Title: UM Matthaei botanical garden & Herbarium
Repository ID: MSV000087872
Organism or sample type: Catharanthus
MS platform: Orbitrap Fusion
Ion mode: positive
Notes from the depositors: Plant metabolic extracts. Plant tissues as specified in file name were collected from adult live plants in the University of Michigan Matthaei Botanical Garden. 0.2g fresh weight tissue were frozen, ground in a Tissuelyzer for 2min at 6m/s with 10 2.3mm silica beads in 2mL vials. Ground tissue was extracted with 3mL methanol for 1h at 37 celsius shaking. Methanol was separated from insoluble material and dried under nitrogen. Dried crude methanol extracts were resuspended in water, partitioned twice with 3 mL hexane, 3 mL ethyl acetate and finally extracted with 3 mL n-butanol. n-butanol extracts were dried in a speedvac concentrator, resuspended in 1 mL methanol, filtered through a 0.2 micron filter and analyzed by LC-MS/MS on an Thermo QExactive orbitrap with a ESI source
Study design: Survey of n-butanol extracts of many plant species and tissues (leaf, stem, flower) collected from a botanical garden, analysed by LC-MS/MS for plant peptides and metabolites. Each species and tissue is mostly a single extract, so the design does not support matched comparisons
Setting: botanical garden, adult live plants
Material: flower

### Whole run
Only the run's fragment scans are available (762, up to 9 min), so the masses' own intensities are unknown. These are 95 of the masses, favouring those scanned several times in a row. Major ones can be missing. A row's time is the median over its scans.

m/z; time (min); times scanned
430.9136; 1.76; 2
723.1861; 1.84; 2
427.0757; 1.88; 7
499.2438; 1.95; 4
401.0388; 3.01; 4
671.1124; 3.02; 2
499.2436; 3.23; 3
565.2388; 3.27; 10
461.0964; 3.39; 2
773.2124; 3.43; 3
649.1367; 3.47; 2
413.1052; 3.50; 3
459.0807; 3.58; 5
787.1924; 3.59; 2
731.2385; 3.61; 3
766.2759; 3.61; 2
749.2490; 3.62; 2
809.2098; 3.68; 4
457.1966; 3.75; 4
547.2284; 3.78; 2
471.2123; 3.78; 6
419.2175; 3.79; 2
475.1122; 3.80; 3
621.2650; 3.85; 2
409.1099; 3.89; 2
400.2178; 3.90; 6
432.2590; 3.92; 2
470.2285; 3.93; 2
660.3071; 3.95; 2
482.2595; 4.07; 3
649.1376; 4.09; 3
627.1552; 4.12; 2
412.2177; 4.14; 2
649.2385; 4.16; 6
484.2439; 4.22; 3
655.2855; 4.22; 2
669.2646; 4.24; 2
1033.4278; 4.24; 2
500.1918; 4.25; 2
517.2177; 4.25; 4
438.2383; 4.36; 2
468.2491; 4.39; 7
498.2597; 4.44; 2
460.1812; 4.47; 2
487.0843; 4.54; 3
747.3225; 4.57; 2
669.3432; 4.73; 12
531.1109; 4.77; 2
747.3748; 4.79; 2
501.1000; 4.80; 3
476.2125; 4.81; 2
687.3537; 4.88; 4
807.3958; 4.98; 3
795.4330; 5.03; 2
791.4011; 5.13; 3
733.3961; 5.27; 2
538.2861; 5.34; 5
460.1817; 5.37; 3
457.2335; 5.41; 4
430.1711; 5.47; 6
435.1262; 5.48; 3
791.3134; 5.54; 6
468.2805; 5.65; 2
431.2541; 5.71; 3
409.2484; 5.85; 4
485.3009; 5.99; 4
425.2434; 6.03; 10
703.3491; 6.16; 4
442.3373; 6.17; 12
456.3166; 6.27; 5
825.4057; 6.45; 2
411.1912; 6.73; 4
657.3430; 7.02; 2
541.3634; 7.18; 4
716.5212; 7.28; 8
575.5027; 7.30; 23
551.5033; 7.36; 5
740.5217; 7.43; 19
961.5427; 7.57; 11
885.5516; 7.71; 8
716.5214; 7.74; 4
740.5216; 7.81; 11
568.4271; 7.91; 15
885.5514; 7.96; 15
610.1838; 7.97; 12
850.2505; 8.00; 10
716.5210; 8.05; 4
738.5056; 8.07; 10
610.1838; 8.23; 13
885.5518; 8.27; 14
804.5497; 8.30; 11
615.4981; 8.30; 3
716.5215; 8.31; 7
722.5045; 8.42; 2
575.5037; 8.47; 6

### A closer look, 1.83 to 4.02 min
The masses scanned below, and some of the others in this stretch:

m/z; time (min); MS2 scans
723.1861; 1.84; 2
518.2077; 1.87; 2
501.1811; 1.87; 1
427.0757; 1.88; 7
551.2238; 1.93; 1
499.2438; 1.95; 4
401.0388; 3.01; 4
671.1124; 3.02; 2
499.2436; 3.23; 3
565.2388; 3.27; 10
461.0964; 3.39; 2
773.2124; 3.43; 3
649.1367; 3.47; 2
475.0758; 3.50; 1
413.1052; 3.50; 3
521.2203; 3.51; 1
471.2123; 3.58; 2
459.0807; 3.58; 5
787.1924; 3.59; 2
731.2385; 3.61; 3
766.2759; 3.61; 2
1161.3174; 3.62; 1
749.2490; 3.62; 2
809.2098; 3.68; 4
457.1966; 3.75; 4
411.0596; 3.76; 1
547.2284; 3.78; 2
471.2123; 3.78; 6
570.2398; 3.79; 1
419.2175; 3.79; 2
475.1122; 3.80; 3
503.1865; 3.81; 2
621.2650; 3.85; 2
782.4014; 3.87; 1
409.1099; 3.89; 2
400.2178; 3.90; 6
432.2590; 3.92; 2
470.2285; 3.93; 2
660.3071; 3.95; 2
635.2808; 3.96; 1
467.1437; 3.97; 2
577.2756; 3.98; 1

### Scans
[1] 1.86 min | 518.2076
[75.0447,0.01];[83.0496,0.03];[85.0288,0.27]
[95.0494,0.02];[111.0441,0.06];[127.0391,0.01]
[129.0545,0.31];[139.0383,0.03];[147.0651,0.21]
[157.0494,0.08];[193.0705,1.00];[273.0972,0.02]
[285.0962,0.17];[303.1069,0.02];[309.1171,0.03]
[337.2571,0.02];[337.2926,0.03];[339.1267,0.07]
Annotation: Ion C19H36NO15+, likely [M+NH4]+ of C19H32O15; structure open.
Peaks:
  85.0288: C4H5O2+
  111.0441: C6H7O2+
  129.0545: C6H9O3+
  147.0651: C6H11O4+
  157.0494: C7H9O4+
  193.0705: C7H13O6+

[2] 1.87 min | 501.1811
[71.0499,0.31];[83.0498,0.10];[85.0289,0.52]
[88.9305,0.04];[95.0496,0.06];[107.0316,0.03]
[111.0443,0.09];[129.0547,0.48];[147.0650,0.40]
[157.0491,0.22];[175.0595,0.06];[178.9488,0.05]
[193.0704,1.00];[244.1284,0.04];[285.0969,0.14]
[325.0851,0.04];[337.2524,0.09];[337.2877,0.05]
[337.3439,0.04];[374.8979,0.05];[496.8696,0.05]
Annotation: Comes out with scan 1, and together they fit one molecule, C19H32O15, as [M+NH4]+ there and [M+H]+ here. So this ion is probably C19H33O15+.
Peaks:
  71.0499: C4H7O+
  83.0498: C5H7O+
  85.0289: C4H5O2+
  95.0496: C6H7O+
  111.0443: C6H7O2+
  129.0547: C6H9O3+
  147.0650: C6H11O4+
  157.0491: C7H9O4+
  175.0595: C7H11O5+
  193.0704: C7H13O6+

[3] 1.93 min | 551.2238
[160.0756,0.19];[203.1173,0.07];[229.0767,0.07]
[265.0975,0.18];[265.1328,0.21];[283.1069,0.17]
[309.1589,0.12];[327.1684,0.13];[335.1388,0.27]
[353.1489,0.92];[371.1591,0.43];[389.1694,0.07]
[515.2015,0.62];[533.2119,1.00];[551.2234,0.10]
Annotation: Ion formula probably C26H35N2O11+. Another ion of the same compound would help confirm this.
Peaks:
  160.0756: C10H10NO+
  203.1173: C12H15N2O+
  229.0767: C16H9N2+
  265.0975: C16H13N2O2+
  265.1328: C17H17N2O+
  327.1684: C16H25NO6+•
  353.1489: C20H21N2O4+
  515.2015: C26H31N2O9+
  533.2119: C26H33N2O10+
  551.2234: C26H35N2O11+ precursor

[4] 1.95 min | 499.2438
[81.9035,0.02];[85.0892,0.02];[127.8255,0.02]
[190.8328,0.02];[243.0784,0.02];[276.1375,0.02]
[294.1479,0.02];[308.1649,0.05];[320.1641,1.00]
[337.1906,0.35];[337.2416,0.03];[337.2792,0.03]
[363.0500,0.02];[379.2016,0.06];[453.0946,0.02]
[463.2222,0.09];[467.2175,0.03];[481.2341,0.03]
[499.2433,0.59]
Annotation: Ion C27H35N2O7+, likely [M+H]+ of C27H34N2O7; structure open.
Peaks:
  308.1649: C20H22NO2+
  320.1641: C21H22NO2+
  337.1906: C21H25N2O2+
  379.2016: C23H27N2O3+
  463.2222: C27H31N2O5+
  499.2433: C27H35N2O7+ precursor

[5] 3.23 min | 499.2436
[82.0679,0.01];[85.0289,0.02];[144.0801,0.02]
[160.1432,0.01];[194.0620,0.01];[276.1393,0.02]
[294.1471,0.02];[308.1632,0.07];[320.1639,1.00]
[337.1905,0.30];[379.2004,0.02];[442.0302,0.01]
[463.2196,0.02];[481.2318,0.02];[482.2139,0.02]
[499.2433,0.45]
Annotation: Ion C27H35N2O7+, likely [M+H]+ of C27H34N2O7; structure open.
Peaks:
  320.1639: C21H22NO2+
  337.1905: C21H25N2O2+
  499.2433: C27H35N2O7+ precursor

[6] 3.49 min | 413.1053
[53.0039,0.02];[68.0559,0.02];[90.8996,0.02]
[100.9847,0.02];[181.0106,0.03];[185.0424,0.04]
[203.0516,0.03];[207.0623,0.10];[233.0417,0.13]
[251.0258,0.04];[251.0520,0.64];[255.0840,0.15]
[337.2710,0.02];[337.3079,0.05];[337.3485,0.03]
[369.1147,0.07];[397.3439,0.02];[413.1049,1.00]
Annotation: Level 2: Secologanoside 7-methyl ester | C16H22O11 | [M+Na]+ | C=CC1C(OC2OC(CO)C(O)C(O)C2O)OC=C(C(=O)O)C1CC(=O)O A positional isomer or stereoisomer could give the same spectrum.
Peaks:
  181.0106: C6H6NaO5+
  185.0424: C6H10NaO5+
  207.0623: C9H12NaO4+
  233.0417: C10H10NaO5+
  251.0520: C10H12NaO6+
  255.0840: C10H16NaO6+
  413.1049: C16H22NaO11+ precursor

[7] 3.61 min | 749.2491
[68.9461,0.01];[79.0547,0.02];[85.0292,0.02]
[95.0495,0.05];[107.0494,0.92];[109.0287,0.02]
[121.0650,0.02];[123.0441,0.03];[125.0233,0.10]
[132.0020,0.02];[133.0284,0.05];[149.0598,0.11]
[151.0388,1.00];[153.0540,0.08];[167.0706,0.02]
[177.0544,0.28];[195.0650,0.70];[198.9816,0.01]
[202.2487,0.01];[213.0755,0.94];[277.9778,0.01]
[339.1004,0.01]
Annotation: Ion formula probably C32H45O20+.
Candidates for C16H22O10 [2M+H]+, with the chance of each:
  Secologanate, C=CC1C(OC2OC(CO)C(O)C(O)C2O)OC=C(C(=O)O)C1CC=O, p=14%
  Secologanic acid, C=CC1C(OC2OC(CO)C(O)C(O)C2O)OC=C2C(=O)OC(O)CC21, p=10%
  something else, p=76%
Peaks:
  95.0495: C6H7O+
  107.0494: C7H7O+
  125.0233: C6H5O3+
  133.0284: C8H5O2+
  149.0598: C9H9O2+
  151.0388: C8H7O3+
  153.0540: C8H9O3+
  177.0544: C10H9O3+
  195.0650: C10H11O4+
  213.0755: C10H13O5+

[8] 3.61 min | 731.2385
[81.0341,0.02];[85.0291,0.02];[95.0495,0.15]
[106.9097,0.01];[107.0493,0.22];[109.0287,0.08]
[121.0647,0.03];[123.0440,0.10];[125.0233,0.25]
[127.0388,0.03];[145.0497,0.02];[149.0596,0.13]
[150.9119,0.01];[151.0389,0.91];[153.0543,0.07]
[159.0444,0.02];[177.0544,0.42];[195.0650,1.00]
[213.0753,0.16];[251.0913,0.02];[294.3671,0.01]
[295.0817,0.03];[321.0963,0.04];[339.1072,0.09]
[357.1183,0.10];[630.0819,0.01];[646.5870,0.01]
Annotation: Ion formula probably C32H43O19+.
Peaks:
  95.0495: C6H7O+
  107.0493: C7H7O+
  109.0287: C6H5O2+
  123.0440: C7H7O2+
  125.0233: C6H5O3+
  149.0596: C9H9O2+
  151.0389: C8H7O3+
  153.0543: C8H9O3+
  177.0544: C10H9O3+
  195.0650: C10H11O4+
  213.0753: C10H13O5+
  339.1072: C16H19O8+
  357.1183: C16H21O9+

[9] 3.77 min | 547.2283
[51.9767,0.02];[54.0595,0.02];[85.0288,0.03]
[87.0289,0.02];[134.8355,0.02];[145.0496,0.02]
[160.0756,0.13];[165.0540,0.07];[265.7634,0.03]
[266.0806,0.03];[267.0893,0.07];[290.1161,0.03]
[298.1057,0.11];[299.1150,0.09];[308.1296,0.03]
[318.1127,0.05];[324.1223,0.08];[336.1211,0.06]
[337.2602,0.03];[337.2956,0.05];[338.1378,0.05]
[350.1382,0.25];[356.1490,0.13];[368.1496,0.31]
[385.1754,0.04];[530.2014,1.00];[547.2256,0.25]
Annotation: [M+H]+ of C27H34N2O10; a weak lead is C=CC1C(OC2OC(CO)C(O)C(O)C2O)OC=C(C(=O)OC)C1CC1NCCc2c1[nH]c1ccc(O)cc21 or something close to it.
Candidates for C27H34N2O10 [M+H]+, with the chance of each:
  C=CC1C(OC2OC(CO)C(O)C(O)C2O)OC=C(C(=O)OC)C1CC1NCCc2c1[nH]c1ccc(O)cc21, p=27%
  C=CC1C(OC2OC(CO)C(O)C(O)C2O)OC=C(C(=O)OC)C1CC1NCCc2c1[nH]c1c(O)cccc21 (in silico), p=3%
  something else, p=70%
Peaks:
  160.0756: C10H10NO+
  165.0540: C9H9O3+
  298.1057: C14H18O7+•
  350.1382: C21H20NO4+
  356.1490: C20H22NO5+
  368.1496: C21H22NO5+
  385.1754: C21H25N2O5+
  530.2014: C27H32NO10+
  547.2256: C27H35N2O10+ precursor

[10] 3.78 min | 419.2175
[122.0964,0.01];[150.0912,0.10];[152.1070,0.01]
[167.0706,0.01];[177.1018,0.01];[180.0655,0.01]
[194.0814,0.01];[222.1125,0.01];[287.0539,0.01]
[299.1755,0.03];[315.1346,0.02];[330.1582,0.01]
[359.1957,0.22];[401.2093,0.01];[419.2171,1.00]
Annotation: Ion C22H31N2O6+, likely [M+H]+ of C22H30N2O6; structure open.

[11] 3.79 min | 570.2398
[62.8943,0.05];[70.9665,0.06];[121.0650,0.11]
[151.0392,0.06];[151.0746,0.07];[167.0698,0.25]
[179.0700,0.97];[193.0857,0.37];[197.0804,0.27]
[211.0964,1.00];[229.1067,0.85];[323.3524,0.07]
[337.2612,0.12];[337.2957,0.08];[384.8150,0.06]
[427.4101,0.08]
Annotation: Ion C23H40NO15+, likely [M+NH4]+ of C23H36O15; structure open.
Candidates for C23H36O15 [M+NH4]+, with the chance of each:
  COC(=O)C1=COC(OC2OC(COC3OC(CO)C(O)C(O)C3O)C(O)C(O)C2O)C2C(C)CC(O)C12, p=9%
  C=CC1C(OC2OC(CO)C(O)C(O)C2O)OC=C(C(=O)OC)C1CCOC1OC(CO)C(O)C(O)C1O (in silico), p=9%
  COC(=O)C1=COC(OC2OC(COC3OC(CO)C(O)C(O)C3O)C(O)C(O)C2O)C2C1CC(O)C2C, p=8%
  something else, p=74%
Peaks:
  121.0650: C8H9O+
  151.0392: C8H7O3+
  151.0746: C9H11O2+
  167.0698: C9H11O3+
  179.0700: C10H11O3+
  193.0857: C11H13O3+
  197.0804: C10H13O4+
  211.0964: C11H15O4+
  229.1067: C11H17O5+

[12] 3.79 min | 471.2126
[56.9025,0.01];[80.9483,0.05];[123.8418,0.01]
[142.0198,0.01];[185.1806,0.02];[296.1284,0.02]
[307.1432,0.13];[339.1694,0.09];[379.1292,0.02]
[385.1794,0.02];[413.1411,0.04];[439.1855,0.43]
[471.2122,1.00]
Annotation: Ion C25H31N2O7+, likely [M+H]+ of C25H30N2O7; structure open.
Candidates for C25H30N2O7 [M+H]+, with the chance of each:
  CC=C1CN2CCC34C(=C(C(=O)OC)C1CC23)Nc1c(OC2OCC(O)C(O)C2O)cccc14, p=16%
  something else, p=84%
Peaks:
  296.1284: C18H18NO3+
  439.1855: C24H27N2O6+
  471.2122: C25H31N2O7+ precursor

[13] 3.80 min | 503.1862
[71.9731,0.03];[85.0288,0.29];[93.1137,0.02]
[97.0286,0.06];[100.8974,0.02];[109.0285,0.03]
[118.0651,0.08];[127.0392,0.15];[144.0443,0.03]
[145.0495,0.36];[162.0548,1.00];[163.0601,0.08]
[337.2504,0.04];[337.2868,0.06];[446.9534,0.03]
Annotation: Small ions: 145.0495 C6H9O4+, 127.0392 C6H7O3+, 118.0651 C8H8N+, 97.0286 C5H5O2+, 85.0288 C4H5O2+. Candidate ion formulas, none certain: C21H31N2O12+ 0.37.

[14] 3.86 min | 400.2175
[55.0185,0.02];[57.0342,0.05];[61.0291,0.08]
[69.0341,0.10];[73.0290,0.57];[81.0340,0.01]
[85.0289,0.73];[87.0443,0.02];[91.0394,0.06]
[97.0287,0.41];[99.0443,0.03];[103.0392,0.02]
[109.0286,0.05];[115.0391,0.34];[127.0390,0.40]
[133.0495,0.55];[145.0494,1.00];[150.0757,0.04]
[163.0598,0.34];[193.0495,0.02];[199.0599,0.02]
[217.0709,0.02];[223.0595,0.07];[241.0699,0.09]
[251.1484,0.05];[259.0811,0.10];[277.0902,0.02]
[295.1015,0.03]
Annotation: Ion C16H34NO10+, likely [M+NH4]+ of C16H30O10; structure open. Class: Fatty Acyls.
Candidates for C16H30O10 [M+NH4]+, with the chance of each:
  CC(C)CCOC1OC(COC2OCC(O)C(O)C2O)C(O)C(O)C1O, p=10%
  CCCCCOC1OC(COC2OCC(O)C(O)C2O)C(O)C(O)C1O (in silico), p=8%
  something else, p=82%
Peaks:
  57.0342: C3H5O+
  61.0291: C2H5O2+
  69.0341: C4H5O+
  73.0290: C3H5O2+
  85.0289: C4H5O2+
  91.0394: C3H7O3+
  97.0287: C5H5O2+
  109.0286: C6H5O2+
  115.0391: C5H7O3+
  127.0390: C6H7O3+
  133.0495: C5H9O4+
  145.0494: C6H9O4+
  150.0757: C5H12NO4+
  163.0598: C6H11O5+
  251.1484: C11H23O6+

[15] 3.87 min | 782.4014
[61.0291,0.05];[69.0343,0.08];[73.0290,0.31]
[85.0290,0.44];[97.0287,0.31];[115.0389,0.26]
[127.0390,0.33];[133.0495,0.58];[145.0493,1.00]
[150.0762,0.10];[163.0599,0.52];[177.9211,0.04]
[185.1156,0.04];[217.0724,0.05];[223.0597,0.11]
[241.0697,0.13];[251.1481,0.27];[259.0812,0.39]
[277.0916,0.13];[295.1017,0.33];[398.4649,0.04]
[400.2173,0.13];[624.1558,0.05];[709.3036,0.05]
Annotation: Comes out with scan 14, and the two masses fit one molecule, C16H30O10, as [M+NH4]+ there and [2M+NH4]+ here. The ion is then C32H64NO20+.
Peaks:
  61.0291: C2H5O2+
  69.0343: C4H5O+
  73.0290: C3H5O2+
  85.0290: C4H5O2+
  97.0287: C5H5O2+
  115.0389: C5H7O3+
  127.0390: C6H7O3+
  133.0495: C5H9O4+
  145.0493: C6H9O4+
  150.0762: C5H12NO4+
  163.0599: C6H11O5+
  223.0597: C11H11O5+
  259.0812: C11H15O7+
  277.0916: C11H17O8+
  295.1017: C11H19O9+
  400.2173: C16H34NO10+

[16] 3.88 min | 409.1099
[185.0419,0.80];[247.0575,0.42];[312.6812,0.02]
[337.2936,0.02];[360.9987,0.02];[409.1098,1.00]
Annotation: Ion C17H22NaO10+, likely [M+Na]+ of C17H22O10; structure open.
Peaks:
  185.0419: C6H10NaO5+
  247.0575: C11H12NaO5+
  409.1098: C17H22NaO10+ precursor

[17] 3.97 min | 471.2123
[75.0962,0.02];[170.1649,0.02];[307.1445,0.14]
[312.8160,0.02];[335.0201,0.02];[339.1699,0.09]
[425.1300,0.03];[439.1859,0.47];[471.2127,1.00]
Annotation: Ion C25H31N2O7+, likely [M+H]+ of C25H30N2O7; structure open.
Candidates for C25H30N2O7 [M+H]+, with the chance of each:
  CC=C1CN2CCC34C(=C(C(=O)OC)C1CC23)Nc1c(OC2OCC(O)C(O)C2O)cccc14, p=16%
  something else, p=84%
Peaks:
  307.1445: C19H19N2O2+
  339.1699: C20H23N2O3+
  439.1859: C24H27N2O6+
  471.2127: C25H31N2O7+ precursor

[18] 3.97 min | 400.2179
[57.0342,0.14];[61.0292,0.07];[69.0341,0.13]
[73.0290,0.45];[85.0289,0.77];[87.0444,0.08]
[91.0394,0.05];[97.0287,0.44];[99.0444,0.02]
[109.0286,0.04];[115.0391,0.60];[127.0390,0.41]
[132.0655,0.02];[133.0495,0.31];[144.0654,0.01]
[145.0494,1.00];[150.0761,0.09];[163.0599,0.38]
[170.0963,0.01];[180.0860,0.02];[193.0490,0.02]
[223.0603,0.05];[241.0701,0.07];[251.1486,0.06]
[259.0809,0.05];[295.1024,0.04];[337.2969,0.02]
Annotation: Ion C16H34NO10+, likely [M+NH4]+ of C16H30O10; structure open.
Candidates for C16H30O10 [M+NH4]+, with the chance of each:
  CC(C)CCOC1OC(COC2OCC(O)C(O)C2O)C(O)C(O)C1O, p=10%
  CCCCCOC1OC(COC2OCC(O)C(O)C2O)C(O)C(O)C1O (in silico), p=8%
  something else, p=82%
Peaks:
  57.0342: C3H5O+
  61.0292: C2H5O2+
  69.0341: C4H5O+
  73.0290: C3H5O2+
  85.0289: C4H5O2+
  87.0444: C4H7O2+
  91.0394: C3H7O3+
  97.0287: C5H5O2+
  115.0391: C5H7O3+
  127.0390: C6H7O3+
  133.0495: C5H9O4+
  145.0494: C6H9O4+
  150.0761: C5H12NO4+
  163.0599: C6H11O5+
  251.1486: C11H23O6+

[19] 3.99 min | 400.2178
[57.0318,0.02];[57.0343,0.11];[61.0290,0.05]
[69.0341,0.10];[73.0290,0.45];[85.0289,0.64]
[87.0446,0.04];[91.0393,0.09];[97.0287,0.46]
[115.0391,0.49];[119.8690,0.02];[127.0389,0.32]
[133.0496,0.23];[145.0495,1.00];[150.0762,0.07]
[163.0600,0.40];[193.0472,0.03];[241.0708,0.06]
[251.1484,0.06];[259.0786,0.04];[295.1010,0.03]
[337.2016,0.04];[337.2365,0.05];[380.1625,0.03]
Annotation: Ion C16H34NO10+, likely [M+NH4]+ of C16H30O10; structure open.
Candidates for C16H30O10 [M+NH4]+, with the chance of each:
  CC(C)CCOC1OC(COC2OCC(O)C(O)C2O)C(O)C(O)C1O, p=10%
  CCCCCOC1OC(COC2OCC(O)C(O)C2O)C(O)C(O)C1O (in silico), p=8%
  something else, p=82%
Peaks:
  57.0343: C3H5O+
  61.0290: C2H5O2+
  69.0341: C4H5O+
  73.0290: C3H5O2+
  85.0289: C4H5O2+
  87.0446: C4H7O2+
  91.0393: C3H7O3+
  97.0287: C5H5O2+
  115.0391: C5H7O3+
  127.0389: C6H7O3+
  133.0496: C5H9O4+
  145.0495: C6H9O4+
  150.0762: C5H12NO4+
  163.0600: C6H11O5+
  251.1484: C11H23O6+

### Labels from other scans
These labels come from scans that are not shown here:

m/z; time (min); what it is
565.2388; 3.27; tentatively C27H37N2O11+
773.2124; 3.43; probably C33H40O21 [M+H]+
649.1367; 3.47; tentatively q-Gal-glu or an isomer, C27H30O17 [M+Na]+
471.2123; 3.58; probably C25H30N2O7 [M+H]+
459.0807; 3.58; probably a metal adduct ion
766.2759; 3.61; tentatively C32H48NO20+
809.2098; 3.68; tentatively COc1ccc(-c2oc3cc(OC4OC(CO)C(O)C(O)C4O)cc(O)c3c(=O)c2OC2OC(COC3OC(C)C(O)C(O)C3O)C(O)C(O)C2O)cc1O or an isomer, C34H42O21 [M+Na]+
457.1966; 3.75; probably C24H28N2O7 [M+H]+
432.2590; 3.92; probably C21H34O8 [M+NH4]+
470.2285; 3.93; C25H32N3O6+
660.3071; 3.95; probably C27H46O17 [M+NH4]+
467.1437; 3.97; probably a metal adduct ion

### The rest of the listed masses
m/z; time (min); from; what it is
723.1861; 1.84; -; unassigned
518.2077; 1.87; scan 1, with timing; probably [M+NH4]+ of the molecule that gives 501.1811 (C19H32O15)
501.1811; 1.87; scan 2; probably C19H32O15 [M+H]+
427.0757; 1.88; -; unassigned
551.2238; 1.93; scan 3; tentatively C26H35N2O11+
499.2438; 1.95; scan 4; probably C27H34N2O7 [M+H]+
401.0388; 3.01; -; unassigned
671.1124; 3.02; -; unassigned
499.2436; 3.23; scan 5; probably C27H34N2O7 [M+H]+
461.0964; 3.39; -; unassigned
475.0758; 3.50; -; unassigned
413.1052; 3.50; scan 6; putatively Secologanoside 7-methyl ester or an isomer, C16H22O11 [M+Na]+
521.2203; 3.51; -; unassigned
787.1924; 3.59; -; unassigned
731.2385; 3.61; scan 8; tentatively C32H43O19+
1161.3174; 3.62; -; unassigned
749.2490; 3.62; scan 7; tentatively C32H45O20+
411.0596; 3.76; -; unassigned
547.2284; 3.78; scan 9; tentatively C=CC1C(OC2OC(CO)C(O)C(O)C2O)OC=C(C(=O)OC)C1CC1NCCc2c1[nH]c1ccc(O)cc21 or an isomer, C27H34N2O10 [M+H]+
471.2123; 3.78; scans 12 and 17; probably C25H30N2O7 [M+H]+
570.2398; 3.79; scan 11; probably C23H36O15 [M+NH4]+
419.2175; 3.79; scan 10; probably C22H30N2O6 [M+H]+
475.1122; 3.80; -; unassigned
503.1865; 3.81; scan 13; unassigned
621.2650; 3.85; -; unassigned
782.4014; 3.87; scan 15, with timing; probably [2M+NH4]+ of the molecule that gives 400.2178 (C16H30O10)
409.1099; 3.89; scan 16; probably C17H22O10 [M+Na]+
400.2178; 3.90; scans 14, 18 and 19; probably C16H30O10 [M+NH4]+
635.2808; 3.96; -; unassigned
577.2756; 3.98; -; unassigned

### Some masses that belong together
- At 1.87 min, 2 masses probably come from one molecule, C19H32O15: 501.1811 [M+H]+ and 518.2077 [M+NH4]+.
- At 3.90 min, 2 masses probably come from one molecule, C16H30O10: 400.2178 [M+NH4]+ and 782.4014 [2M+NH4]+.